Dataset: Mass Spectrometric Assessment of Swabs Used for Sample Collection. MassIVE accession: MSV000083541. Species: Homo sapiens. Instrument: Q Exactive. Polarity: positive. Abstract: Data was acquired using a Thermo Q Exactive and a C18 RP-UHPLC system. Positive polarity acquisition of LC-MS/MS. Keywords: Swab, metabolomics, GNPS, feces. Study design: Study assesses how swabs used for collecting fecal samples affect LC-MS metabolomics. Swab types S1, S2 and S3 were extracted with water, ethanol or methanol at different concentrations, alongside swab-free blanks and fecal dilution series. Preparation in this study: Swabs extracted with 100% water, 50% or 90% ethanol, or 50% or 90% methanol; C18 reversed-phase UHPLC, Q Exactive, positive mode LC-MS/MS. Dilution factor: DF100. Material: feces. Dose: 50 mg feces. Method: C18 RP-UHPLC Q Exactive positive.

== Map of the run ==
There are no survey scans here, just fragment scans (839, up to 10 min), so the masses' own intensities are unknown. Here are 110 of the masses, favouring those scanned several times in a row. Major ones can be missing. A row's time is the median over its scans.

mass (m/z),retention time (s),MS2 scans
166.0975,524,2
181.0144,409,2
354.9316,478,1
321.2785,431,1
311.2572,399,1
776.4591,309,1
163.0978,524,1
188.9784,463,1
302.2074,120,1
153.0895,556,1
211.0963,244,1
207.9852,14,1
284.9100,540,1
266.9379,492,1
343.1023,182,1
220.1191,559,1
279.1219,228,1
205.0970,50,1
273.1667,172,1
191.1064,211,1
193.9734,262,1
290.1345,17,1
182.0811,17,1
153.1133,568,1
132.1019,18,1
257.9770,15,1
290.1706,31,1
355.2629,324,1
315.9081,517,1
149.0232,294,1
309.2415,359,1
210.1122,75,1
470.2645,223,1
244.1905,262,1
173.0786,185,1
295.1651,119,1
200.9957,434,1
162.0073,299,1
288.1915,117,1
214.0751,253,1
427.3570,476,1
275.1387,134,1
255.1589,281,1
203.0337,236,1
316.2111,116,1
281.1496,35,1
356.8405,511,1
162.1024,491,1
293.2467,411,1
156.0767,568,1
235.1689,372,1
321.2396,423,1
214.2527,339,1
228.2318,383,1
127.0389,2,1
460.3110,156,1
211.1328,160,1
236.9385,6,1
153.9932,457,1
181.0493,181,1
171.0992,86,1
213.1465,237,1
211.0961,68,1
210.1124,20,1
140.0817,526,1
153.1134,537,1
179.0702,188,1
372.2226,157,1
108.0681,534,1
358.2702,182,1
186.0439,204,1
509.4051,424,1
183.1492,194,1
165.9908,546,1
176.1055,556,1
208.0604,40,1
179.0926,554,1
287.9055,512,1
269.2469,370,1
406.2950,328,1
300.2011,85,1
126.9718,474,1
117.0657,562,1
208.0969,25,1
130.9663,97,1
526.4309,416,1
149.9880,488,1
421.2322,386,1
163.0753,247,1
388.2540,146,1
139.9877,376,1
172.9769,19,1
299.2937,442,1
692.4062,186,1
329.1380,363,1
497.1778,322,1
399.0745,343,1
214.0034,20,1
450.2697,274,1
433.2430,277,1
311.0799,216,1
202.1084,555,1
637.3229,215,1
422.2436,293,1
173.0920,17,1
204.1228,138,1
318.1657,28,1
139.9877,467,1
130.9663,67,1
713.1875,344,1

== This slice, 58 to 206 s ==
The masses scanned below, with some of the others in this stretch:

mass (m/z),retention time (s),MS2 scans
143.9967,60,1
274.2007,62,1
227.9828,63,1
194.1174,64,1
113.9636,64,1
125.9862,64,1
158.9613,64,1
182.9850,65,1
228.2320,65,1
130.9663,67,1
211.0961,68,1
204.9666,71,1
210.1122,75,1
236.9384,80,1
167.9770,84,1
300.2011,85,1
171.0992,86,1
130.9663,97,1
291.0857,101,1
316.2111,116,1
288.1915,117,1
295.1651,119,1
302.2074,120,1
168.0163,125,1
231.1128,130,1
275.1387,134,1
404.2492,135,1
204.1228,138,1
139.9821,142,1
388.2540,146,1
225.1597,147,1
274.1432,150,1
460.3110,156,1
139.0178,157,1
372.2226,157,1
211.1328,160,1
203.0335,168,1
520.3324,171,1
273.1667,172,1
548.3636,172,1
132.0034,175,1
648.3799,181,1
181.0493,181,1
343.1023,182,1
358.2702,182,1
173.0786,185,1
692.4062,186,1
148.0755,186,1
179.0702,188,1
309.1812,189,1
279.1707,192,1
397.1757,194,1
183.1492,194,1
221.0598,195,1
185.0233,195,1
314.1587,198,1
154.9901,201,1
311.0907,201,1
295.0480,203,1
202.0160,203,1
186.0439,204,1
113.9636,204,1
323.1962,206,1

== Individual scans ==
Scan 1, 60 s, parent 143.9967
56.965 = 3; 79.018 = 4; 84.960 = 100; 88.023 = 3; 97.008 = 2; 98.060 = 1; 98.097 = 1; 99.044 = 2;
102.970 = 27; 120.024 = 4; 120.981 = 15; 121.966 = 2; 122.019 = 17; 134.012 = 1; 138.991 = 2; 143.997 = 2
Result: Likely inorganic or metal-containing ion. Confidence 0.80.

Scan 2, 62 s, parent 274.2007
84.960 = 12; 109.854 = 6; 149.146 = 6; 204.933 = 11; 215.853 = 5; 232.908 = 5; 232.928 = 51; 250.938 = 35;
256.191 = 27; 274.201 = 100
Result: Ion formula C14H28NO4+; adduct and structure open. A better scan would help confirm this.

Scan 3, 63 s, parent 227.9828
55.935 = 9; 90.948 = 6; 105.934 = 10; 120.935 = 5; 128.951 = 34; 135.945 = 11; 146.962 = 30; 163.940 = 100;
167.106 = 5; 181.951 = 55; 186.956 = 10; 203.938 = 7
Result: Likely inorganic or metal-containing ion. Confidence 0.80.

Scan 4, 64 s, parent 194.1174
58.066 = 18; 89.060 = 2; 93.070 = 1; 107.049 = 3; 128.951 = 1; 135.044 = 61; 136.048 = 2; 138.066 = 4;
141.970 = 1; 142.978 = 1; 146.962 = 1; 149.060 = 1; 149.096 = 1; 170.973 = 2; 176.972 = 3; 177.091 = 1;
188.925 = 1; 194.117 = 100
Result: [M]+ of C11H16NO2; a weak lead is (4-carboxyphenyl)methyl-trimethylazanium, C[N+](C)(C)Cc1ccc(C(=O)O)cc1 or something close to it. Confidence 0.52.
Ranked candidates for C11H16NO2 [M]+:
- (4-carboxyphenyl)methyl-trimethylazanium, C[N+](C)(C)Cc1ccc(C(=O)O)cc1, p=0.34
- (3-carboxyphenyl)methyl-trimethylazanium, C[N+](C)(C)Cc1cccc(C(=O)O)c1, p=0.06
- other, p=0.60
Annotated peaks:
- 194.117: C11H16NO2+ (precursor)
- 135.044: C8H7O2+ (C3H9N lost)
- 107.049: C7H7O+ (C4H9NO lost)
- 58.066: C3H8N+ (C8H8O2 lost)

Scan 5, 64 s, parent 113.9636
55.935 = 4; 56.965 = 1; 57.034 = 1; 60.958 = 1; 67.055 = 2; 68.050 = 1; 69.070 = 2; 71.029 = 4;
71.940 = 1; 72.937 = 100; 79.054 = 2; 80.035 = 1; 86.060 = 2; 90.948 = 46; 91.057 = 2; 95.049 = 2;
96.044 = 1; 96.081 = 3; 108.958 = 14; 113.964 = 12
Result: Likely iron adduct ion: FeC2H4NO+. Confidence 0.97.

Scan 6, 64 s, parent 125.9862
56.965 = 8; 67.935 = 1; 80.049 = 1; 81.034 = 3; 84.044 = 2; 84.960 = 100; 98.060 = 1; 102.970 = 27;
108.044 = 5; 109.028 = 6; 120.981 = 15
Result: Likely calcium adduct ion: CaC3H4NO2+. Confidence 0.65.

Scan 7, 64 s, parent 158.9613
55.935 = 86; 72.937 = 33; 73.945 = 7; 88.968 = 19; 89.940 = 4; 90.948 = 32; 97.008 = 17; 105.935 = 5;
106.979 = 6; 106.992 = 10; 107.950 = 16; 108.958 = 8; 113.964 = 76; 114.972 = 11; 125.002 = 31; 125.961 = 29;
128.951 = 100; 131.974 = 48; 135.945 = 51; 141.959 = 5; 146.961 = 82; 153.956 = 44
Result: Likely salt cluster ion. Confidence 0.80.

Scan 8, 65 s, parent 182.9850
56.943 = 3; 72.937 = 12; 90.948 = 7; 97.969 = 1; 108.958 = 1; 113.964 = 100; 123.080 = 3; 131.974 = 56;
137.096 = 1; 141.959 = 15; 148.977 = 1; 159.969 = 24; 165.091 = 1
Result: Likely inorganic or metal-containing ion. Confidence 0.80.

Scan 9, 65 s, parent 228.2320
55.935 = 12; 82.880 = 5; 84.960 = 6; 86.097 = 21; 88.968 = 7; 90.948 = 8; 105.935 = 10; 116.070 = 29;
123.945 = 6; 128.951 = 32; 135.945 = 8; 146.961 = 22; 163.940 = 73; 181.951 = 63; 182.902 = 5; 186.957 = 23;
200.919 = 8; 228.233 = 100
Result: C14H30NO+; most likely C14H30NO as [M]+. No structure assigned. Some main peaks are unassigned, so the spectrum may be mixed.

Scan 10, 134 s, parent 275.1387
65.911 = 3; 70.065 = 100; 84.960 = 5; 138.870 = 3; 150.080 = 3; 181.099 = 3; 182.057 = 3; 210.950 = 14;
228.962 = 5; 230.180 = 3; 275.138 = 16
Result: Best ion formula, uncertain: C15H19N2O3+. Confidence 0.71.
Annotated peaks:
- 275.138: C15H19N2O3+ (precursor)
- 70.065: C4H8N+

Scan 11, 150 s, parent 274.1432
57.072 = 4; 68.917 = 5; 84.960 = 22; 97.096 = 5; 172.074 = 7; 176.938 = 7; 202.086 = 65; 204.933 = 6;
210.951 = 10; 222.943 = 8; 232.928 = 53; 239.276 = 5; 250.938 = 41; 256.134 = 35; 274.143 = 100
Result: Best ion formula, uncertain: C16H20NO3+.

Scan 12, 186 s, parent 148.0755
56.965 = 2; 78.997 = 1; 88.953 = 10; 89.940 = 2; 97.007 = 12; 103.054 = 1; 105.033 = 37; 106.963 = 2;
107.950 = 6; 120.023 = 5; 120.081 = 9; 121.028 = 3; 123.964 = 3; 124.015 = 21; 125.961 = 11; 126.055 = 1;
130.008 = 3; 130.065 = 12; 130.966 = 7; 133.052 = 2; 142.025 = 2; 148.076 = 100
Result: Ion formula C9H10NO+; adduct and structure open.

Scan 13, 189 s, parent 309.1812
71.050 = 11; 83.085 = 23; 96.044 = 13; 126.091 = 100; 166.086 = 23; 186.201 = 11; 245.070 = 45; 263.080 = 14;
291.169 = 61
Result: Best ion formula, uncertain: C16H25N2O4+. Another ion of the same compound would help confirm this. Confidence 0.59.
Annotated peaks:
- 166.086: C9H12NO2+ (C7H13NO2 lost)
- 126.091: C7H12NO+ (C9H13NO3 lost)
- 96.044: C5H6NO+
- 83.085: C6H11+
- 71.050: C4H7O+

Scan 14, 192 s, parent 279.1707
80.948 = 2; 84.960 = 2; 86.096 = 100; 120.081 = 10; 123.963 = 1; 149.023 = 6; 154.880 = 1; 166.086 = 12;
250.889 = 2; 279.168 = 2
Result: [M+H]+ of C15H22N2O3; a weak lead is H-Leu-Phe-OH, CC(C)CC(N)C(=O)NC(Cc1ccccc1)C(=O)O or something close to it. Confidence 0.52. Class: Carboxylic acids and derivatives.
Annotated peaks:
- 279.168: C15H23N2O3+ (precursor)
- 166.086: C9H12NO2+ (C6H11NO lost)
- 149.023: C8H5O3+ (C7H18N2 lost)
- 120.081: C8H10N+ (C7H13NO3 lost)
- 86.096: C5H12N+ (C10H11NO3 lost)

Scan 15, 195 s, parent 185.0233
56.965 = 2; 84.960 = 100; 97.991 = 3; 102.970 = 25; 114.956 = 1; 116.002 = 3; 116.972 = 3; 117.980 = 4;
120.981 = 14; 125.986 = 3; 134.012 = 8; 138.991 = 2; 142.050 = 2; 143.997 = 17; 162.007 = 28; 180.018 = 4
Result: Likely calcium adduct ion: CaC5H9N2O3+. Confidence 0.93.

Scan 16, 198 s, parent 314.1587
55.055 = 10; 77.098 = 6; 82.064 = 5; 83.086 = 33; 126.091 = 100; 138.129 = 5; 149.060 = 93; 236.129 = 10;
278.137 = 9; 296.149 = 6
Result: Best ion formula, uncertain: C15H24NO6+. Confidence 0.76.
Annotated peaks:
- 296.149: C15H22NO5+ (H2O lost)
- 236.129: C13H18NO3+ (C2H6O3 lost)
- 149.060: C9H9O2+ (C6H15NO4 lost)
- 126.091: C7H12NO+ (C8H12O5 lost)
- 83.086: C6H11+
- 55.055: C4H7+

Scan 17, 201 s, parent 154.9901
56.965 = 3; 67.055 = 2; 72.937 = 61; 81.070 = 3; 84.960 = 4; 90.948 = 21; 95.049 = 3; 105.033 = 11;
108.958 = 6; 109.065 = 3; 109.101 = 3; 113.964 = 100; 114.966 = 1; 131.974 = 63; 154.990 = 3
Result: Likely inorganic or metal-containing ion. Confidence 0.80.

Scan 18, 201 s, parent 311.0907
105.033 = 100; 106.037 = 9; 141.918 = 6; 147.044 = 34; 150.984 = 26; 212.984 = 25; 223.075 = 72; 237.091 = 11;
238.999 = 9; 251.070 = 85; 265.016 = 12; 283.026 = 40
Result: C18H15O5+; most likely C18H14O5 as [M+H]+. No structure assigned. Confidence 0.75.
Annotated peaks:
- 251.070: C16H11O3+ (C2H4O2 lost)
- 237.091: C16H13O2+ (C2H2O3 lost)
- 223.075: C15H11O2+ (C3H4O3 lost)
- 147.044: C9H7O2+ (C9H8O3 lost)
- 105.033: C7H5O+

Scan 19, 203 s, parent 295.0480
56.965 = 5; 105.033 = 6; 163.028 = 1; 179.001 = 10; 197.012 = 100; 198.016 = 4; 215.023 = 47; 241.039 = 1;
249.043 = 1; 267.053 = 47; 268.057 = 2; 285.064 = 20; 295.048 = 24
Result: Likely metal adduct ion. Confidence 0.83.

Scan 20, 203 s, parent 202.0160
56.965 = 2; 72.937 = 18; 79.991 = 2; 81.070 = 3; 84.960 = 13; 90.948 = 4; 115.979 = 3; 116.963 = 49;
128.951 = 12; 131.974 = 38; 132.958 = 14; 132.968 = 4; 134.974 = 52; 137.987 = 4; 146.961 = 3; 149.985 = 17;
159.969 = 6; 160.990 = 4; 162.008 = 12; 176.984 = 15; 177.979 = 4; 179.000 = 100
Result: Likely inorganic or metal-containing ion. Confidence 0.80.

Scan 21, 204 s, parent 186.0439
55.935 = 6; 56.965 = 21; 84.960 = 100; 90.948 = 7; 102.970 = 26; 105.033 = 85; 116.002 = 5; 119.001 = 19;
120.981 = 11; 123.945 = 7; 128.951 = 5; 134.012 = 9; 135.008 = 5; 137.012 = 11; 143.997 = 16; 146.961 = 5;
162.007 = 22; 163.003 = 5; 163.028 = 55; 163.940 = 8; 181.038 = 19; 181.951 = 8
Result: Likely calcium adduct ion: CaC6H12NO3+. Confidence 0.64.

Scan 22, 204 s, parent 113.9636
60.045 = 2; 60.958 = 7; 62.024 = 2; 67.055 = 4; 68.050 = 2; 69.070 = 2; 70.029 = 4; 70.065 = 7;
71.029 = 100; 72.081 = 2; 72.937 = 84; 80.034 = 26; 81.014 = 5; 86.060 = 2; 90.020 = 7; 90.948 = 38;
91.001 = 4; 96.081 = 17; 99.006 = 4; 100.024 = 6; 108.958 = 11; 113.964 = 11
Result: No confident match or formula.

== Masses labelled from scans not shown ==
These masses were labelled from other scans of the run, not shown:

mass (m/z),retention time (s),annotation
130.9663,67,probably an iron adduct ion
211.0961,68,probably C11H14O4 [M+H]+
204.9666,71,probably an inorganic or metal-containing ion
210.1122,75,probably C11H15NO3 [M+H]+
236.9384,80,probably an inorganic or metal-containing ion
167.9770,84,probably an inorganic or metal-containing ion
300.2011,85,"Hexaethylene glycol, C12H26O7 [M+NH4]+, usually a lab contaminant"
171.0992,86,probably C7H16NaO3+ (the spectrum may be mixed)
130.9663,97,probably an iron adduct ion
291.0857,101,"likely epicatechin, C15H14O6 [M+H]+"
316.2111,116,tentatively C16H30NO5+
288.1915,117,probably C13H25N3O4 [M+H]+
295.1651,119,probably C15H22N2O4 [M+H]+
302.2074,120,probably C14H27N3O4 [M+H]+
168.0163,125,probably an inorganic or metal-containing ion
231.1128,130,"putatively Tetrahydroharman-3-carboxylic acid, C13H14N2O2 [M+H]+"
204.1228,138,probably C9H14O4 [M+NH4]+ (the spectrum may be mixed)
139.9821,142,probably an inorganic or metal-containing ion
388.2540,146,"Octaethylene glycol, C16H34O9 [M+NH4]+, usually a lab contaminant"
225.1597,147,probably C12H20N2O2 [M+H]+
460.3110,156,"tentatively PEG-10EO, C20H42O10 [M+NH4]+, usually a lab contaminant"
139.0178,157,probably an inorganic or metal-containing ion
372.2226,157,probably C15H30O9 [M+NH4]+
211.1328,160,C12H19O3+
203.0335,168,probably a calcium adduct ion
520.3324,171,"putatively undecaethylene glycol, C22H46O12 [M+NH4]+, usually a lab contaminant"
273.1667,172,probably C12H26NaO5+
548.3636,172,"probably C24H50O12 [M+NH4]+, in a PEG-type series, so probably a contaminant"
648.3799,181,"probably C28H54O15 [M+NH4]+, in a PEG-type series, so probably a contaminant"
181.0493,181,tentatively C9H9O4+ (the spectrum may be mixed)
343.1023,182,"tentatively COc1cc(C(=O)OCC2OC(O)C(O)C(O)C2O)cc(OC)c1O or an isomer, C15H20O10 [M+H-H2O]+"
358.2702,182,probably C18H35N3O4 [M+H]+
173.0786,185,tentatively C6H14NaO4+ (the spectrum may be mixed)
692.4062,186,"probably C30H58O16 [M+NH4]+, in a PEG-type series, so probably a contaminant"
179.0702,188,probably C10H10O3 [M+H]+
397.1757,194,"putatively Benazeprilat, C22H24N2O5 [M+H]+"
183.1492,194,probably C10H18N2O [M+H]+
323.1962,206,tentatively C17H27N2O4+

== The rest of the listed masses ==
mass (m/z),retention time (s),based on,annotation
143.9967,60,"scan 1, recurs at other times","probably an inorganic or metal-containing ion (perhaps background, or a peak's tail)"
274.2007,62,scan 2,probably C14H28NO4+
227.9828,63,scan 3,probably an inorganic or metal-containing ion
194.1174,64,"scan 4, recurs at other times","tentatively (4-carboxyphenyl)methyl-trimethylazanium or an isomer, C11H16NO2 [M]+, usually a lab contaminant (perhaps background, or a peak's tail)"
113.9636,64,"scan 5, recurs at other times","probably an iron adduct ion (perhaps background, or a peak's tail)"
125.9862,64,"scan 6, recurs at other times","probably a calcium adduct ion (perhaps background, or a peak's tail)"
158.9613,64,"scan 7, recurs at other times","probably a salt cluster ion (perhaps background, or a peak's tail)"
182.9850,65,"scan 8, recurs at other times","probably an inorganic or metal-containing ion (perhaps background, or a peak's tail)"
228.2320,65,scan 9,probably C14H30NO [M]+ (the spectrum may be mixed)
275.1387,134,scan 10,tentatively C15H19N2O3+
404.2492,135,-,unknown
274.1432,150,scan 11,tentatively C16H20NO3+
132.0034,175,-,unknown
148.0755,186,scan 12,probably C9H10NO+
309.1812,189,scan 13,tentatively C16H25N2O4+
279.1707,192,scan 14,"tentatively H-Leu-Phe-OH or an isomer, C15H22N2O3 [M+H]+"
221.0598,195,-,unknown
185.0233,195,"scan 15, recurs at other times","probably a calcium adduct ion (perhaps background, or a peak's tail)"
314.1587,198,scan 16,tentatively C15H24NO6+
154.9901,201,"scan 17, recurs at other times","probably an inorganic or metal-containing ion (perhaps background, or a peak's tail)"
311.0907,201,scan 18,probably C18H14O5 [M+H]+
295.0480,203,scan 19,probably a metal adduct ion
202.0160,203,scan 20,probably an inorganic or metal-containing ion
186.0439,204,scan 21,probably a calcium adduct ion
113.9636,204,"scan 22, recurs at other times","unknown (perhaps background, or a peak's tail)"